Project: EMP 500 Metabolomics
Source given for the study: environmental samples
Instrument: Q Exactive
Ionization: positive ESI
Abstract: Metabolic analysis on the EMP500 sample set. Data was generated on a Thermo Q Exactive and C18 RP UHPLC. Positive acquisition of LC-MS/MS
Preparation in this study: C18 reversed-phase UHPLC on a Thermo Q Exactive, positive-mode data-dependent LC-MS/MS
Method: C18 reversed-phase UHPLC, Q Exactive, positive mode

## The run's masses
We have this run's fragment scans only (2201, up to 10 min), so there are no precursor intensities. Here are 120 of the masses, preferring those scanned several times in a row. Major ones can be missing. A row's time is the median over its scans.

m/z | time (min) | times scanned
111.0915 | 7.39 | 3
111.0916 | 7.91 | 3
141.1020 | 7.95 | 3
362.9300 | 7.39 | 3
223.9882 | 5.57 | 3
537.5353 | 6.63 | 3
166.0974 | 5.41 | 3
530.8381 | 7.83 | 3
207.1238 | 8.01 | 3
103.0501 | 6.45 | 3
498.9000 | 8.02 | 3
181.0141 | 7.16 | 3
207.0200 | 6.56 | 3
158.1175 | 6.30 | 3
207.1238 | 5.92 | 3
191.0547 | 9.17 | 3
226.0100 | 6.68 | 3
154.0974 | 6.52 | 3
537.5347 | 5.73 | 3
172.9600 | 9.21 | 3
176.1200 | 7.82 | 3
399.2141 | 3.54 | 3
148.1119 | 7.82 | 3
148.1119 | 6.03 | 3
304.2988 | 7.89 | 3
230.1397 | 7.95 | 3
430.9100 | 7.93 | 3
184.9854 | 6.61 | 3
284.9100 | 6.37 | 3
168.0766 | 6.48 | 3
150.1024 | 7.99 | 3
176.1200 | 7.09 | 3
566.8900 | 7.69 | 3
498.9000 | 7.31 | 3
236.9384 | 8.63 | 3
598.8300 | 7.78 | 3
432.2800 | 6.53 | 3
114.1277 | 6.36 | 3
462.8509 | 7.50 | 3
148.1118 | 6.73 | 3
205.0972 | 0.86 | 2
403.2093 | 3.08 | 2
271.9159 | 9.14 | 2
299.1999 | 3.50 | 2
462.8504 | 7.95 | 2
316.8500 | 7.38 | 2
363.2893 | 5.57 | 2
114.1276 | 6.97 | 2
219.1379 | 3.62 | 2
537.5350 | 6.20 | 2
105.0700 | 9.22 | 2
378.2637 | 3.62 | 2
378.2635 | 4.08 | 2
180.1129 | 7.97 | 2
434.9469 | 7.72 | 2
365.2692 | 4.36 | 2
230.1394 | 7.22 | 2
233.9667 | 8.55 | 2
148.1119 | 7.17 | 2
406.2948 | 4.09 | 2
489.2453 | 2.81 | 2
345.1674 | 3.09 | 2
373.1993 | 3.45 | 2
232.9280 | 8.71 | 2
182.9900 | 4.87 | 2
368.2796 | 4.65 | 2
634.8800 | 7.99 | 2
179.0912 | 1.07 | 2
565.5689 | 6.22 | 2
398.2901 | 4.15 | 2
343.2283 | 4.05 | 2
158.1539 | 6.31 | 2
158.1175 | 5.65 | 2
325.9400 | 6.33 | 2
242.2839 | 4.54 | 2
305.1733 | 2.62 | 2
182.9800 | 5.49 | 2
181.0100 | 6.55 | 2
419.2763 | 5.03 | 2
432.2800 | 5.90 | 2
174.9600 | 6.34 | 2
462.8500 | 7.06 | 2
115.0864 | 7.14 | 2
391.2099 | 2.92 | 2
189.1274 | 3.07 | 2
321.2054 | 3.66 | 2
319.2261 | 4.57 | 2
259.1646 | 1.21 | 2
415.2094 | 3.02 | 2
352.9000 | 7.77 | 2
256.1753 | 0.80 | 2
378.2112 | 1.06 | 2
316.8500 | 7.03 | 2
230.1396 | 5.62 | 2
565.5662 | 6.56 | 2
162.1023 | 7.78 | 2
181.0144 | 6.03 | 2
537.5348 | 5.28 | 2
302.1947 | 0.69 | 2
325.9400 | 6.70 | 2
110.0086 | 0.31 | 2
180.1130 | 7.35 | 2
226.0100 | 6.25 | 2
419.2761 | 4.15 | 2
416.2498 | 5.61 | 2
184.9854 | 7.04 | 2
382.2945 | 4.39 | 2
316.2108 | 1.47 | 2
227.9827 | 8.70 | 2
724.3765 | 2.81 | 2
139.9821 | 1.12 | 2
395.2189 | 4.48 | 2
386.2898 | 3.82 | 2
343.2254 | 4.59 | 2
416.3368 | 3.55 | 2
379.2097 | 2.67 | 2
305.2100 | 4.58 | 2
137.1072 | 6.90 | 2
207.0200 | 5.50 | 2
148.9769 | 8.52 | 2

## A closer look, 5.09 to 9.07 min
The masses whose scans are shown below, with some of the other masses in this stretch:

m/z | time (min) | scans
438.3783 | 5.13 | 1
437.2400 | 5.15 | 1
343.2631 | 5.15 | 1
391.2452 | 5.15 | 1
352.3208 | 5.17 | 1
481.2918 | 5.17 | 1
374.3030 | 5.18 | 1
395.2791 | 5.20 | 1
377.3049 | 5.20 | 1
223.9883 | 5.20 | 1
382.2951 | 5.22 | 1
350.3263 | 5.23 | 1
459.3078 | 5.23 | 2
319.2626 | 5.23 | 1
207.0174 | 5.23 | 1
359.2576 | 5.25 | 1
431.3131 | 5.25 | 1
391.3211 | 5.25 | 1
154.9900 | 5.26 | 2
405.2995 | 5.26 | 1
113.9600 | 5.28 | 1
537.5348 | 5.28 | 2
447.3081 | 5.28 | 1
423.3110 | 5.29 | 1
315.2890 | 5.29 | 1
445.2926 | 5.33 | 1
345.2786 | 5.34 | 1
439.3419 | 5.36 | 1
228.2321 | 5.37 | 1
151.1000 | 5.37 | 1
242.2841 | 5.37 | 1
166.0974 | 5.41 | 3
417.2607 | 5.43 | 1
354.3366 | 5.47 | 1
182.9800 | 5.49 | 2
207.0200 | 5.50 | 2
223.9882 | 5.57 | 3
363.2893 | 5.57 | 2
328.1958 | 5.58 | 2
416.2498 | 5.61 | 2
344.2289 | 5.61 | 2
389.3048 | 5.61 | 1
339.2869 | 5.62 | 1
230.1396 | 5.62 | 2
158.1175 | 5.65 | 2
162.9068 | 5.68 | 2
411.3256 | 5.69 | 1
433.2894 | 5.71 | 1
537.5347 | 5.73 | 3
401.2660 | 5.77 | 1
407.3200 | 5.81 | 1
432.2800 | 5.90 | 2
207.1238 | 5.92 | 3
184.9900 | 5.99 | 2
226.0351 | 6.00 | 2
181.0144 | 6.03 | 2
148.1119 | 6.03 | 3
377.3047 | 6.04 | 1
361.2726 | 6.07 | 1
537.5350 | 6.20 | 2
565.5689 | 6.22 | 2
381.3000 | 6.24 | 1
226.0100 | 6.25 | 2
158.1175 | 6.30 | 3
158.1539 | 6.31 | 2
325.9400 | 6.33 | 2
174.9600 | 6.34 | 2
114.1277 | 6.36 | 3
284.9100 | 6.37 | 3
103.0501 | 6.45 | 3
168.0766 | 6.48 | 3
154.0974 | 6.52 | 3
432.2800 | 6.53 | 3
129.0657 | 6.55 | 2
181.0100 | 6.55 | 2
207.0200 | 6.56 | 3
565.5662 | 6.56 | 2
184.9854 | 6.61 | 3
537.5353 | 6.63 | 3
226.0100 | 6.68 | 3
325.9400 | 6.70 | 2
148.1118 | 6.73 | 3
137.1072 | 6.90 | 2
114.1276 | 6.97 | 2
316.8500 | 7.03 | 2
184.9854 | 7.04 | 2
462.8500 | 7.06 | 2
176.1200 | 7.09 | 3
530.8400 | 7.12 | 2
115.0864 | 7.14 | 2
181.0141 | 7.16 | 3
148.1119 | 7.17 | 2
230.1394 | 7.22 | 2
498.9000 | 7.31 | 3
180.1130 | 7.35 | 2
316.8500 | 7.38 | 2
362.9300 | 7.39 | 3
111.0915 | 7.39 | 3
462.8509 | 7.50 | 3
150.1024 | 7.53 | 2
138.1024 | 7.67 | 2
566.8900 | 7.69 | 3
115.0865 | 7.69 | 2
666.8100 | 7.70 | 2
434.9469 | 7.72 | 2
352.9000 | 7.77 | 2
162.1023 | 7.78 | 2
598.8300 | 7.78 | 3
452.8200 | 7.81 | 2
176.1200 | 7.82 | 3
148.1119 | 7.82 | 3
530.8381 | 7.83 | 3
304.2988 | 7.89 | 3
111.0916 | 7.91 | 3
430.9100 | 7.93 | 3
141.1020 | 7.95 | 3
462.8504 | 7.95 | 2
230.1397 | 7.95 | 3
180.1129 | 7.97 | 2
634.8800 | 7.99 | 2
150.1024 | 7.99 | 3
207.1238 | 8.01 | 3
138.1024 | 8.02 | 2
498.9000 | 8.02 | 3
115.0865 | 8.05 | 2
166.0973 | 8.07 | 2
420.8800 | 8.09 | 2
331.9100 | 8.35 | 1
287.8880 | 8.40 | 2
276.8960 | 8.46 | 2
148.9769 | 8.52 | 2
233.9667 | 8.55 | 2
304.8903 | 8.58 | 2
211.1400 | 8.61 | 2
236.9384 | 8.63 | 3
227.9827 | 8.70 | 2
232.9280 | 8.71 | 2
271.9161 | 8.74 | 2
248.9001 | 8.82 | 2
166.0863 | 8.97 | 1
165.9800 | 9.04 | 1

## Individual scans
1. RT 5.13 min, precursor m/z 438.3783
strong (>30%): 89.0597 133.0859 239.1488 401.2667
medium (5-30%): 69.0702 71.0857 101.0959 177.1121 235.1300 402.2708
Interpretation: Ion C23H52NO6+, likely [M+NH4]+ of C23H48O6; structure open. Likely class: Organooxygen compounds.
Fragment ions: 69.0702: C5H9+ | 71.0857: C5H11+ | 101.0959: C6H13O+ | 239.1488: C10H23O6+
Chance of each structure for C23H48O6 [M+NH4]+: 0.13 2-[2-[2-[2-(2-tridecoxyethoxy)ethoxy]ethoxy]ethoxy]ethanol, CCCCCCCCCCCCCOCCOCCOCCOCCOCCO | 0.08 CCCCCCCCCCCC(C)OCCOCCOCCOCCOCCO (in silico) | 0.03 CCCCCCCC(CCCCC)OCCOCCOCCOCCOCCO | 0.76 none of these

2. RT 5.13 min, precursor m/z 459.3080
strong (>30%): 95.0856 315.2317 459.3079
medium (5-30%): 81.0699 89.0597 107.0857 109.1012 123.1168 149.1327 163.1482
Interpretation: Ion C28H43O5+, likely [M+H]+ of C28H42O5; structure open. Likely class: Prenol lipids.
Fragment ions: 81.0699: C6H9+ | 95.0856: C7H11+ | 107.0857: C8H11+ | 109.1012: C8H13+ | 123.1168: C9H15+ | 149.1327: C11H17+ | 163.1482: C12H19+ | 315.2317: C21H31O2+ | 459.3079: C28H43O5+ precursor
Chance of each structure for C28H42O5 [M+H]+: 0.36 Chaxine B, CC(C)C(C)C=CC(C)C1CCC2C(=CC(=O)OC3(C)CCC(O)CC3=O)C(=O)CCC21C | 0.13 CC(C)C(C)C=CC(C)C1CCC2C(=CC(=O)OC3CCC(C)(O)C(=O)C3)C(=O)CCC21C | 0.51 none of these

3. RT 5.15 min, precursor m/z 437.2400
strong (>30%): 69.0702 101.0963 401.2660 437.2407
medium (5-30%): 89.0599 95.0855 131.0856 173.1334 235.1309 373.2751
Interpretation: Fragments with one fitting formula: 131.0856 C10H11+, 101.0963 C6H13O+, 95.0855 C7H11+, 89.0599 C4H9O2+, 69.0702 C5H9+.

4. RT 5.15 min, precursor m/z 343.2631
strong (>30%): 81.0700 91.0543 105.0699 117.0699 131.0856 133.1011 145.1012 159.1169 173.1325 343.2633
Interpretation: Composition C23H35O2+; not identified further.
Fragment ions: 81.0700: C6H9+ | 91.0543: C7H7+ | 105.0699: C8H9+ | 117.0699: C9H9+ | 131.0856: C10H11+ | 133.1011: C10H13+ | 145.1012: C11H13+ | 159.1169: C12H15+ | 173.1325: C13H17+ | 343.2633: C23H35O2+ precursor

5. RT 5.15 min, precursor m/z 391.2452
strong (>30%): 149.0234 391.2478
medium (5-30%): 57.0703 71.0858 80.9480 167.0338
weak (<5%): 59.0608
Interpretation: Best ion formula, uncertain: C23H35O5+. A better scan would help confirm this.
Fragment ions: 57.0703: C4H9+ | 71.0858: C5H11+ | 149.0234: C8H5O3+ | 167.0338: C8H7O4+ | 391.2478: C23H35O5+ precursor

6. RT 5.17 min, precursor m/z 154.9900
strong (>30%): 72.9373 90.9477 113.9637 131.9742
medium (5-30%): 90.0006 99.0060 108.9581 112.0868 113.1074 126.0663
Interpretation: Probably not a sample metabolite as such: iron adduct ion, FeC4H7N2O+.

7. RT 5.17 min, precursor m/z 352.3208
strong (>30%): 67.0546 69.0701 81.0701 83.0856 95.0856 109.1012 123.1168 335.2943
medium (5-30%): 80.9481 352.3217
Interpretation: A weak lead: FA 22:3, C22H38O2, [M+NH4]+.
Fragment ions: 67.0546: C5H7+ | 69.0701: C5H9+ | 81.0701: C6H9+ | 83.0856: C6H11+ | 95.0856: C7H11+ | 109.1012: C8H13+ | 123.1168: C9H15+ | 335.2943: C22H39O2+ | 352.3217: C22H42NO2+ precursor

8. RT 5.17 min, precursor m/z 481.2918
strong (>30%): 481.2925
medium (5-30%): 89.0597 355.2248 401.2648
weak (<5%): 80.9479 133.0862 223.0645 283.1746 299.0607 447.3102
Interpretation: Ion C28H42NaO5+, likely [M+Na]+ of C28H42O5; structure open. Likely class: Prenol lipids. A better scan would help confirm this.
Fragment ions: 355.2248: C21H32NaO3+ | 401.2648: C23H38NaO4+ | 481.2925: C28H42NaO5+ precursor
Chance of each structure for C28H42O5 [M+Na]+: 0.29 Chaxine B, CC(C)C(C)C=CC(C)C1CCC2C(=CC(=O)OC3(C)CCC(O)CC3=O)C(=O)CCC21C | 0.04 CC(C)C(C)C=CC(C)C1CCC2C(=CC(=O)OC3CCC(C)(O)C(=O)C3)C(=O)CCC21C | 0.67 none of these

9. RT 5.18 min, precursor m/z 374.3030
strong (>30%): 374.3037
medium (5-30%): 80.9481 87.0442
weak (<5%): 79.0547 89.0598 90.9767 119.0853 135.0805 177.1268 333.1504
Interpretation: Fragments with one fitting formula: 135.0805 C9H11O+, 119.0853 C9H11+, 89.0598 C4H9O2+, 87.0442 C4H7O2+, 79.0547 C6H7+. Commonly read as 89.0598 (polyethylene glycol unit), though other structures fit.

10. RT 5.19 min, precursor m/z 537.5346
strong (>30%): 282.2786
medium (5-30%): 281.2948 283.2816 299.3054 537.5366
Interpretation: Tentatively N-[2-(hexadecanoylamino)ethyl]hexadecanamide, CCCCCCCCCCCCCCCC(=O)NCCNC(=O)CCCCCCCCCCCCCCC or a related isomer (C34H68N2O2, [M+H]+). Likely class: Fatty Acyls.
Fragment ions: 281.2948: C18H37N2+ | 282.2786: C18H36NO+ | 299.3054: C18H39N2O+ | 537.5366: C34H69N2O2+ precursor

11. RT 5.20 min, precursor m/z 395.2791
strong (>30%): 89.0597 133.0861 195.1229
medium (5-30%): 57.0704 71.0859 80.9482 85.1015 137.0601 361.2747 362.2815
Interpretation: Ion C23H39O5+, likely [M+H]+ of C23H38O5; structure open.
Fragment ions: 57.0704: C4H9+ | 71.0859: C5H11+ | 85.1015: C6H13+ | 137.0601: C8H9O2+ | 195.1229: C8H19O5+

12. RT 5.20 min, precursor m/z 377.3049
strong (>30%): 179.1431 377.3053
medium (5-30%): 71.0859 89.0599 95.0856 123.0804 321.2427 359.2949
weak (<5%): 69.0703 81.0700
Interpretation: Composition C24H41O3+; not identified further.
Fragment ions: 69.0703: C5H9+ | 71.0859: C5H11+ | 81.0700: C6H9+ | 95.0856: C7H11+ | 123.0804: C8H11O+ | 179.1431: C12H19O+ | 321.2427: C20H33O3+ | 359.2949: C24H39O2+ | 377.3053: C24H41O3+ precursor

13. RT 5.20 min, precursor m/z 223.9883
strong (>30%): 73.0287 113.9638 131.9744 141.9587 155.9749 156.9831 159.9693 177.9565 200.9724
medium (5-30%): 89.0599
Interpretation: Likely inorganic or metal-containing ion.

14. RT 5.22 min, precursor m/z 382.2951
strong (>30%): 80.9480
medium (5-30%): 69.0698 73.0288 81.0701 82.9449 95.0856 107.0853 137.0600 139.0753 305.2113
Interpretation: Best ion formula, uncertain: C22H40NO4+. Much of the strong signal is not assigned to this ion.

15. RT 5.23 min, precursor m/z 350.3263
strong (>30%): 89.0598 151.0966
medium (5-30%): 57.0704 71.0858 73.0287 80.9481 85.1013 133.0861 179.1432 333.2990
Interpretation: Tentatively 2-[2-(2-tridecoxyethoxy)ethoxy]ethanol, CCCCCCCCCCCCCOCCOCCOCCO or a related isomer (C19H40O4, [M+NH4]+). Likely class: Organooxygen compounds.
Fragment ions: 57.0704: C4H9+ | 71.0858: C5H11+ | 73.0287: C3H5O2+ | 85.1013: C6H13+ | 151.0966: C6H15O4+ | 179.1432: C12H19O+ | 333.2990: C19H41O4+

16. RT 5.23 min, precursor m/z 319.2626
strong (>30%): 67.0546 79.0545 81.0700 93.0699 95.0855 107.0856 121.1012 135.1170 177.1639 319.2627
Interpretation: A weak lead: FA 20:3;O methyl ester, C21H36O3, [M+H-H2O]+.
Fragment ions: 67.0546: C5H7+ | 79.0545: C6H7+ | 81.0700: C6H9+ | 93.0699: C7H9+ | 95.0855: C7H11+ | 107.0856: C8H11+ | 121.1012: C9H13+ | 135.1170: C10H15+ | 177.1639: C13H21+ | 319.2627: C21H35O2+ precursor

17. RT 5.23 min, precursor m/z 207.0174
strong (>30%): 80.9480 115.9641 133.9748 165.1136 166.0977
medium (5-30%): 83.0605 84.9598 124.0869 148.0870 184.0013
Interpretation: Fragments with one fitting formula: 83.0605 C4H7N2+.

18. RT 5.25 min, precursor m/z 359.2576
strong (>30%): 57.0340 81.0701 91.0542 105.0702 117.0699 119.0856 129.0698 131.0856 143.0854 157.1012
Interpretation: Composition C23H35O3+; not identified further.
Fragment ions: 57.0340: C3H5O+ | 81.0701: C6H9+ | 91.0542: C7H7+ | 105.0702: C8H9+ | 117.0699: C9H9+ | 119.0856: C9H11+ | 129.0698: C10H9+ | 131.0856: C10H11+ | 143.0854: C11H11+ | 157.1012: C12H13+

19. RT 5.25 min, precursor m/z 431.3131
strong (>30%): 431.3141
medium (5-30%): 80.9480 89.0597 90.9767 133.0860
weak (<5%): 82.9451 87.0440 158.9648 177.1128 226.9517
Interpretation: Best ion formula, uncertain: C27H43O4+. A better scan would help confirm this.

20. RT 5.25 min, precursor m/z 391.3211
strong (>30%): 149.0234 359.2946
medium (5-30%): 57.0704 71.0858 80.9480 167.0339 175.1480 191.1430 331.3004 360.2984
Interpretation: Composition C25H43O3+; not identified further.
Fragment ions: 57.0704: C4H9+ | 71.0858: C5H11+ | 175.1480: C13H19+ | 191.1430: C13H19O+ | 331.3004: C23H39O+ | 359.2946: C24H39O2+

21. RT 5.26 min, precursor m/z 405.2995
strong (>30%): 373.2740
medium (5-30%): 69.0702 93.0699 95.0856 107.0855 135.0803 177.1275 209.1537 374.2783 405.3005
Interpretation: Composition C25H41O4+; not identified further.
Fragment ions: 69.0702: C5H9+ | 93.0699: C7H9+ | 95.0856: C7H11+ | 107.0855: C8H11+ | 135.0803: C9H11O+ | 177.1275: C12H17O+ | 209.1537: C13H21O2+ | 373.2740: C24H37O3+ | 405.3005: C25H41O4+ precursor

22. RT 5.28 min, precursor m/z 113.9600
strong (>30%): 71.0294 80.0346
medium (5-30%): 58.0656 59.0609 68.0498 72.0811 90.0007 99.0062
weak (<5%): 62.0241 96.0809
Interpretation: Unknown.

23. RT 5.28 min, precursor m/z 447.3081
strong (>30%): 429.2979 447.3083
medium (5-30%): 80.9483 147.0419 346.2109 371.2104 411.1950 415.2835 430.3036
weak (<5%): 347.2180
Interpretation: Best ion formula, uncertain: C27H43O5+. A better scan would help confirm this.
Fragment ions: 415.2835: C26H39O4+ | 429.2979: C27H41O4+ | 447.3083: C27H43O5+ precursor
Chance of each structure for C27H42O5 [M+H]+: 0.14 CC(C)CCCC(C)C1CCC2C(=CC(=O)OC3(C)CCC(O)CC3=O)C(=O)CCC21C | 0.86 none of these

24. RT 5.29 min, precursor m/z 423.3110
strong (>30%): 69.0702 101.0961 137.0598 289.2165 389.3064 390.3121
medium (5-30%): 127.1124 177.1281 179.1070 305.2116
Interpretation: Best ion formula, uncertain: C25H43O5+. Another ion of the same compound would help confirm this.
Fragment ions: 69.0702: C5H9+ | 101.0961: C6H13O+ | 127.1124: C8H15O+ | 137.0598: C8H9O2+ | 177.1281: C12H17O+ | 179.1070: C11H15O2+ | 289.2165: C19H29O2+ | 305.2116: C19H29O3+

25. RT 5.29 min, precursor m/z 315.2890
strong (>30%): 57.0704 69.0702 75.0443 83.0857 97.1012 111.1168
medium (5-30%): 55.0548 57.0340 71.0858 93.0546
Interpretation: Likely the lipid MG O-16:1 (C19H38O3, [M+H]+).
Fragment ions: 55.0548: C4H7+ | 57.0340: C3H5O+ | 57.0704: C4H9+ | 69.0702: C5H9+ | 71.0858: C5H11+ | 75.0443: C3H7O2+ | 83.0857: C6H11+ | 93.0546: C3H9O3+ | 97.1012: C7H13+ | 111.1168: C8H15+

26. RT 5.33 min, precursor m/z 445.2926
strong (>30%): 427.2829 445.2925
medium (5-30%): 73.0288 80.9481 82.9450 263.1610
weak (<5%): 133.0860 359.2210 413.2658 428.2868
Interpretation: Losses from the precursor: H2O to 427.2829. Fragments with one fitting formula: 133.0860 C6H13O3+, 73.0288 C3H5O2+.

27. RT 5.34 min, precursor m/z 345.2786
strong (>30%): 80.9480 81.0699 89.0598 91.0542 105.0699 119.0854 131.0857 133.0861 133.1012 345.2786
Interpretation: Best ion formula, uncertain: C23H37O2+.
Fragment ions: 81.0699: C6H9+ | 91.0542: C7H7+ | 105.0699: C8H9+ | 119.0854: C9H11+ | 131.0857: C10H11+ | 133.1012: C10H13+ | 345.2786: C23H37O2+ precursor

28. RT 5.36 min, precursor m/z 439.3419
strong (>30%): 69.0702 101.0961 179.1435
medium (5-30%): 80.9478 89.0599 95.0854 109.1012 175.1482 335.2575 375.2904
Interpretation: Best ion formula, uncertain: C26H47O5+. Another ion of the same compound would help confirm this.
Fragment ions: 69.0702: C5H9+ | 95.0854: C7H11+ | 101.0961: C6H13O+ | 109.1012: C8H13+ | 175.1482: C13H19+ | 179.1435: C12H19O+ | 335.2575: C21H35O3+ | 375.2904: C24H39O3+

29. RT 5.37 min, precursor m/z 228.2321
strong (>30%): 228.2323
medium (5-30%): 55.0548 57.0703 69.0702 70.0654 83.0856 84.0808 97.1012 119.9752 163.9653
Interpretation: Ion C14H30NO+, likely [M+H]+ of C14H29NO; structure open.
Fragment ions: 55.0548: C4H7+ | 57.0703: C4H9+ | 69.0702: C5H9+ | 70.0654: C4H8N+ | 83.0856: C6H11+ | 84.0808: C5H10N+ | 97.1012: C7H13+ | 228.2323: C14H30NO+ precursor

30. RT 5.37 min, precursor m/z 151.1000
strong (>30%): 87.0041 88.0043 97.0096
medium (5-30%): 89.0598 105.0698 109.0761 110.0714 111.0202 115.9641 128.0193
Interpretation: Fragments with one fitting formula: 105.0698 C8H9+.

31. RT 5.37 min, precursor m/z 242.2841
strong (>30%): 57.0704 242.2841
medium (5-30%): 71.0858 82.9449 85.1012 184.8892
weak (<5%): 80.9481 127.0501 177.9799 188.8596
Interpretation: Composition C16H36N+; not identified further. Likely class: Organonitrogen compounds. A better scan would help confirm this.
Fragment ions: 57.0704: C4H9+ | 71.0858: C5H11+ | 85.1012: C6H13+ | 242.2841: C16H36N+ precursor

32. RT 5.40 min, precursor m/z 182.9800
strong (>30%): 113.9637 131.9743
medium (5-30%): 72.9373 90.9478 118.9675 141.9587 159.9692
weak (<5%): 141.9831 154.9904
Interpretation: Likely inorganic or metal-containing ion.

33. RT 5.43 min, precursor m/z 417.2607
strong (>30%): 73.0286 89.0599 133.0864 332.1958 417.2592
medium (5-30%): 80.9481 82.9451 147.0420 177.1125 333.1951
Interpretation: Tentative formulas, best first: C23H38NaO5+, score 0.51. Top candidate: [M+Na]+ of C23H38O5. If C23H38NaO5+: peaks explained: 147.0420 C7H8NaO2+, 73.0286 C3H5O2+.

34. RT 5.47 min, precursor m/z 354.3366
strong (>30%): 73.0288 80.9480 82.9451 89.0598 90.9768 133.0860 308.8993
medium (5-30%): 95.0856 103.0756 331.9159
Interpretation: Composition C22H44NO2+; not identified further. A better scan would help confirm this. Much of the strong signal is not assigned to this ion.

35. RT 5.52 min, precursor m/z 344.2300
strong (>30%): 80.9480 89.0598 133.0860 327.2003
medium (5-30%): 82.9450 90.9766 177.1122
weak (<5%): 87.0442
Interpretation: Fragments with one fitting formula: 133.0860 C6H13O3+, 89.0598 C4H9O2+. Commonly read as 133.0860 (polyethylene glycol unit), 89.0598 (polyethylene glycol unit), though other structures fit.

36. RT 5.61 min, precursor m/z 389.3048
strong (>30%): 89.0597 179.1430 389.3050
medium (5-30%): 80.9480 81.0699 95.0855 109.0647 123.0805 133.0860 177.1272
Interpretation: Best ion formula, uncertain: C25H41O3+.
Fragment ions: 81.0699: C6H9+ | 95.0855: C7H11+ | 109.0647: C7H9O+ | 123.0805: C8H11O+ | 177.1272: C12H17O+ | 179.1430: C12H19O+ | 389.3050: C25H41O3+ precursor

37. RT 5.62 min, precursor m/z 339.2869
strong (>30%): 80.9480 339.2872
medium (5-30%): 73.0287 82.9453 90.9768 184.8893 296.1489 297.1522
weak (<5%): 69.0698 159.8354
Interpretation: Fragments with one fitting formula: 73.0287 C3H5O2+, 69.0698 C5H9+.

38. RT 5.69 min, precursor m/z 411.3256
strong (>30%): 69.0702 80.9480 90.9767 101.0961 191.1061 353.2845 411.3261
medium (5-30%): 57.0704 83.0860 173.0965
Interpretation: Best ion formula, uncertain: C28H43O2+. Likely class: Steroids and steroid derivatives.
Fragment ions: 57.0704: C4H9+ | 69.0702: C5H9+ | 83.0860: C6H11+ | 101.0961: C6H13O+ | 173.0965: C12H13O+ | 191.1061: C12H15O2+ | 353.2845: C25H37O+ | 411.3261: C28H43O2+ precursor
Chance of each structure: 0.10 Ergosterol peroxide, CC(C)C(C)C=CC(C)C1CCC2C1(C)CCC1C23C=CC2(CC(O)CCC12C)OO3 as [M+H-H2O]+ | 0.07 CC(C)=C(C)CCC(C)C1CCC2C3C4OC4C4=CC(=O)CCC4(C)C3CCC12C as [M+H]+ | 0.05 CC(C)=C(C)CCC(C)C1CCC2C3=CC(O)C4=CC(=O)CCC4(C)C3CCC21C as [M+H]+ | 0.78 none of these

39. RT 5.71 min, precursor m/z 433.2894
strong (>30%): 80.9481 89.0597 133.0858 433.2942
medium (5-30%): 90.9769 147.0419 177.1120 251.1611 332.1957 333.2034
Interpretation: Best ion formula, uncertain: C24H42NaO5+.
Fragment ions: 147.0419: C7H8NaO2+ | 251.1611: C13H24NaO3+ | 332.1957: C18H29NaO4+• | 333.2034: C18H30NaO4+ | 433.2942: C24H42NaO5+ precursor

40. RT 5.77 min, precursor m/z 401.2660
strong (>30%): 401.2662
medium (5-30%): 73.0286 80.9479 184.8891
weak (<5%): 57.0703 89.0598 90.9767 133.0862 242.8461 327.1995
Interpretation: Composition C23H38NaO4+; not identified further. Another ion of the same compound would help confirm this.

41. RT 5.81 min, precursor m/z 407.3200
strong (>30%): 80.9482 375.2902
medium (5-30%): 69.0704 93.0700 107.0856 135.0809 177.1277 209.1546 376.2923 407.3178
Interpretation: Fragments with one fitting formula: 135.0809 C9H11O+, 107.0856 C8H11+, 93.0700 C7H9+, 69.0704 C5H9+.

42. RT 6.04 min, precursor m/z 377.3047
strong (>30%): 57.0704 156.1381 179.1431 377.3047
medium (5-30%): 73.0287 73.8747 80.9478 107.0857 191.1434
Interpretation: Ion C24H41O3+, likely [M+H]+ of C24H40O3; structure open. A better scan would help confirm this.
Fragment ions: 57.0704: C4H9+ | 73.0287: C3H5O2+ | 107.0857: C8H11+ | 179.1431: C12H19O+ | 191.1434: C13H19O+ | 377.3047: C24H41O3+ precursor
Chance of each structure for C24H40O3 [M+H]+: 0.10 CCCCCc1oc(C=CCCCCCCCCCCC(=O)O)c(C)c1C (in silico) | 0.90 none of these

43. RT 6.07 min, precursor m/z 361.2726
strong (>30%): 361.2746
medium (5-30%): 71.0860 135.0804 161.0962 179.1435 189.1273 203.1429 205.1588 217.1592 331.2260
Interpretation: Ion C23H37O3+, likely [M+H]+ of C23H36O3; structure open.
Fragment ions: 71.0860: C5H11+ | 135.0804: C9H11O+ | 161.0962: C11H13O+ | 179.1435: C12H19O+ | 189.1273: C13H17O+ | 203.1429: C14H19O+ | 205.1588: C14H21O+ | 217.1592: C15H21O+ | 331.2260: C21H31O3+ | 361.2746: C23H37O3+ precursor
Chance of each structure for C23H36O3 [M+H]+: 0.09 CC(=O)OC1CCC2(C)C3=C(CCC2C1(C)C)C1(C)CC(O)CC1CC3 | 0.91 none of these

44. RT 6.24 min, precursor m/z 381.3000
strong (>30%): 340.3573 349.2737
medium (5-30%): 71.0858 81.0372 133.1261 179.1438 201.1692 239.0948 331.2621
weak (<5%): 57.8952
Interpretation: Best ion formula, uncertain: C23H41O4+. Much of the strong signal is not assigned to this ion.

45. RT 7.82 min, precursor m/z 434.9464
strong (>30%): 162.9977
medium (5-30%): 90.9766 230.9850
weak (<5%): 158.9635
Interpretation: Likely inorganic or metal-containing ion.

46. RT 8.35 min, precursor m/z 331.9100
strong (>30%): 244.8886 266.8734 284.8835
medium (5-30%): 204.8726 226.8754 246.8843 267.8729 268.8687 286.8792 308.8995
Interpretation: Likely inorganic or metal-containing ion.

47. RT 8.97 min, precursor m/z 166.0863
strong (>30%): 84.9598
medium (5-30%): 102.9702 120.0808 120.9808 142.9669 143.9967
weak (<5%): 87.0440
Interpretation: Composition C9H12NO2+; not identified further. Much of the strong signal is not assigned to this ion.

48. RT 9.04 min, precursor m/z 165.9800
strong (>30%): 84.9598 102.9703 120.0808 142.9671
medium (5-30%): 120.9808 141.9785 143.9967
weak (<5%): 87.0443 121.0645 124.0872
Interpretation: Likely inorganic or metal-containing ion.

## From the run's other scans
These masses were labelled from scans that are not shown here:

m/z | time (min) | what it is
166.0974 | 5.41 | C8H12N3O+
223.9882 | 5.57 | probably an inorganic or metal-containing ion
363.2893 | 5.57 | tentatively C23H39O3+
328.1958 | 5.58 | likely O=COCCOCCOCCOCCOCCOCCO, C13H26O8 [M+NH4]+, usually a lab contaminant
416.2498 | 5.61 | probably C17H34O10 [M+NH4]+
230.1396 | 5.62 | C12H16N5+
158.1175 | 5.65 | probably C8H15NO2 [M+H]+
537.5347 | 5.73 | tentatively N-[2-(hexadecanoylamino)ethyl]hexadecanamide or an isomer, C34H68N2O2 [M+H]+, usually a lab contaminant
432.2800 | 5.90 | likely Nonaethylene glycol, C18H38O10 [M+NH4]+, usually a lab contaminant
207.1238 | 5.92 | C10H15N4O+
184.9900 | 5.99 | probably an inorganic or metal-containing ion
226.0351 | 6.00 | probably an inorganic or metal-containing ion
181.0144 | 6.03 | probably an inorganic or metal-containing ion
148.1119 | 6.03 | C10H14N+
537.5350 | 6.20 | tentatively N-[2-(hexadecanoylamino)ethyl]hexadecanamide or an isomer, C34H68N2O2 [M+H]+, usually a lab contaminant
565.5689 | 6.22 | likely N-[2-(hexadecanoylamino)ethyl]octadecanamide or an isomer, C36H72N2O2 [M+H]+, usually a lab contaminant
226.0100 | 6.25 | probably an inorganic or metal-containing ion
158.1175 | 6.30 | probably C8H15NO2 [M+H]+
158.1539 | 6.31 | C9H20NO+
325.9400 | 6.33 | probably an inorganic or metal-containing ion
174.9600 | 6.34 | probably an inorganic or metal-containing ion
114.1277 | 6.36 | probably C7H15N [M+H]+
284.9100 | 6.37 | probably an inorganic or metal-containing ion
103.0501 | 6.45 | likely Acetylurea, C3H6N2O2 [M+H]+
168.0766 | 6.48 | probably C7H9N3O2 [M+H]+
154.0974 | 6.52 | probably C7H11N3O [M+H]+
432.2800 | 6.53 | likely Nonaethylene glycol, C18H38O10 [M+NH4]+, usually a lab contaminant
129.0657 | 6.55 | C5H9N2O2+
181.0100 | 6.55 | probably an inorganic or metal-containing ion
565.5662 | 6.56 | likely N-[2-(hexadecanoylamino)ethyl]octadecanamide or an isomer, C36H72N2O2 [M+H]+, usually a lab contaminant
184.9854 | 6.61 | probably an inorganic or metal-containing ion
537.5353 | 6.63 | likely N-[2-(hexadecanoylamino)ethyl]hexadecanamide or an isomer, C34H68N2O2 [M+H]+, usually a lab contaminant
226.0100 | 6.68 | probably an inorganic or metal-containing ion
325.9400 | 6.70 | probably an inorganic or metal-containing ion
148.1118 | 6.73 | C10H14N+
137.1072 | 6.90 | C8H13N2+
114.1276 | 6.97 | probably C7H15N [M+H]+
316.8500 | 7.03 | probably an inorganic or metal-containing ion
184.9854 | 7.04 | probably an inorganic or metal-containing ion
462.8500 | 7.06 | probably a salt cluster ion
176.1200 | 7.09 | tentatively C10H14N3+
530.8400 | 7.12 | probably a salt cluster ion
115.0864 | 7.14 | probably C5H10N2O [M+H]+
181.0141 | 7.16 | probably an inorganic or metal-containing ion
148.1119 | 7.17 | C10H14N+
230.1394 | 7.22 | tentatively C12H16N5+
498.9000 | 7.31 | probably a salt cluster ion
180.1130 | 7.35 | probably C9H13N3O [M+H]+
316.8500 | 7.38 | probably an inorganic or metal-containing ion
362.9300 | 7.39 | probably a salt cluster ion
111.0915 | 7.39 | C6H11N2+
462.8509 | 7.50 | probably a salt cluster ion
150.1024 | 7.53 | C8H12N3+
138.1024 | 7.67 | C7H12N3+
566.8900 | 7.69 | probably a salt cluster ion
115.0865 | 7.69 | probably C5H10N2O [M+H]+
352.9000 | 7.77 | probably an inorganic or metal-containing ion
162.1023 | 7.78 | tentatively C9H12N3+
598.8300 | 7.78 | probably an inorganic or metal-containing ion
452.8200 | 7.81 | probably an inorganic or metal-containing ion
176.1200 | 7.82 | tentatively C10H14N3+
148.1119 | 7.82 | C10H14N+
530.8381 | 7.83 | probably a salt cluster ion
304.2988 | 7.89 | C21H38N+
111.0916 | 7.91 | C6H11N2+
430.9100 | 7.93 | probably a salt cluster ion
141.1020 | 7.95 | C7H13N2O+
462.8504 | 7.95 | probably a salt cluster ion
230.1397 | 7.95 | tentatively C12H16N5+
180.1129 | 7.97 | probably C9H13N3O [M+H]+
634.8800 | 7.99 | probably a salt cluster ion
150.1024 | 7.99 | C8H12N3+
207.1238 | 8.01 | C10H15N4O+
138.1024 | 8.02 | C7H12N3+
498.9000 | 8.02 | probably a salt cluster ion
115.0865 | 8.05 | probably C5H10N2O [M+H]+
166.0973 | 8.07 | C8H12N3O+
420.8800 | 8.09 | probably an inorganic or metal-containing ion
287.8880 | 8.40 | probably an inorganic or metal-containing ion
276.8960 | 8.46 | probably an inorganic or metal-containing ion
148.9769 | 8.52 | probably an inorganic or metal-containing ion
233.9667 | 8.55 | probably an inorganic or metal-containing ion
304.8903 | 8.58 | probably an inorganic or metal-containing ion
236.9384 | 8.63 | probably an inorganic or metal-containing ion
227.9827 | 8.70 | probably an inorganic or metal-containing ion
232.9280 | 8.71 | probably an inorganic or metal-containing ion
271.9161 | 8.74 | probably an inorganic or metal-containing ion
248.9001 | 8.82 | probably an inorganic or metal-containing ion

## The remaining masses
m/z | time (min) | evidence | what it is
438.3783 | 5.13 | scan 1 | probably C23H48O6 [M+NH4]+, in a PEG-type series, so probably a contaminant
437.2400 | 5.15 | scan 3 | not assigned
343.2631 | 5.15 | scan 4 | C23H35O2+
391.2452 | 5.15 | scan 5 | tentatively C23H35O5+
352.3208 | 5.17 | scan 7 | tentatively FA 22:3, C22H38O2 [M+NH4]+
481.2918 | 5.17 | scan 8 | probably C28H42O5 [M+Na]+
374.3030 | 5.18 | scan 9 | not assigned
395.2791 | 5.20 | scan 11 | probably C23H38O5 [M+H]+
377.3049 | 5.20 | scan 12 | C24H41O3+
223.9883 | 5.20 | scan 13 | probably an inorganic or metal-containing ion
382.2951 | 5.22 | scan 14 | tentatively C22H40NO4+ (the spectrum may be mixed)
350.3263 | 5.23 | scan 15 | tentatively 2-[2-(2-tridecoxyethoxy)ethoxy]ethanol or an isomer, C19H40O4 [M+NH4]+, usually a lab contaminant
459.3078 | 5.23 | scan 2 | probably C28H42O5 [M+H]+
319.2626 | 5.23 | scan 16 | tentatively FA 20:3;O methyl ester, C21H36O3 [M+H-H2O]+
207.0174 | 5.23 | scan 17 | not assigned
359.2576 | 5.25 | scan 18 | C23H35O3+
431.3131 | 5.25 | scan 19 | tentatively C27H43O4+
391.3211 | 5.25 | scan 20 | C25H43O3+
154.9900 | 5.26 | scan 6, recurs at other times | probably an iron adduct ion (perhaps background, or a peak's tail)
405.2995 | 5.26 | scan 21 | C25H41O4+
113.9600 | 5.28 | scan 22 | not assigned
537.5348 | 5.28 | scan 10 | tentatively N-[2-(hexadecanoylamino)ethyl]hexadecanamide or an isomer, C34H68N2O2 [M+H]+, usually a lab contaminant
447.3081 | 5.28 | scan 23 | tentatively C27H43O5+
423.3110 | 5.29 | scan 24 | tentatively C25H43O5+
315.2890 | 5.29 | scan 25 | likely MG O-16:1, C19H38O3 [M+H]+
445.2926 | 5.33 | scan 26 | not assigned
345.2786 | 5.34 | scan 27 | tentatively C23H37O2+
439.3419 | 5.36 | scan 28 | tentatively C26H47O5+
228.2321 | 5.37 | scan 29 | probably C14H29NO [M+H]+
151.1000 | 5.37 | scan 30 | not assigned
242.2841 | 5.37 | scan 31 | probably C16H36N+
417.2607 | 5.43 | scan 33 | not assigned
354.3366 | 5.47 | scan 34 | probably C22H44NO2+ (the spectrum may be mixed)
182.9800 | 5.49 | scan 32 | probably an inorganic or metal-containing ion
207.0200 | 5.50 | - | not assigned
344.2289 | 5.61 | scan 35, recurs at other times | not assigned (perhaps background, or a peak's tail)
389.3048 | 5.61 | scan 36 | tentatively C25H41O3+
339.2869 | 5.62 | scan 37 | not assigned
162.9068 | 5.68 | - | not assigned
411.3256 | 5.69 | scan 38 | tentatively C28H43O2+
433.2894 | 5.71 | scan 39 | tentatively C24H42NaO5+
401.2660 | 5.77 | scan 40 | probably C23H38NaO4+
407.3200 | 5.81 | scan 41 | not assigned
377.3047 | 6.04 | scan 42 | probably C24H40O3 [M+H]+
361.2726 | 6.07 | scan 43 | probably C23H36O3 [M+H]+
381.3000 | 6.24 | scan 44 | tentatively C23H41O4+ (the spectrum may be mixed)
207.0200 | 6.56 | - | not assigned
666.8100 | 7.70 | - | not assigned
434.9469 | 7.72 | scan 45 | probably an inorganic or metal-containing ion
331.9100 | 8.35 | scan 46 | probably an inorganic or metal-containing ion
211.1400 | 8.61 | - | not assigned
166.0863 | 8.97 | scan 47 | probably C9H12NO2+ (the spectrum may be mixed)
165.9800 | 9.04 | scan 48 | probably an inorganic or metal-containing ion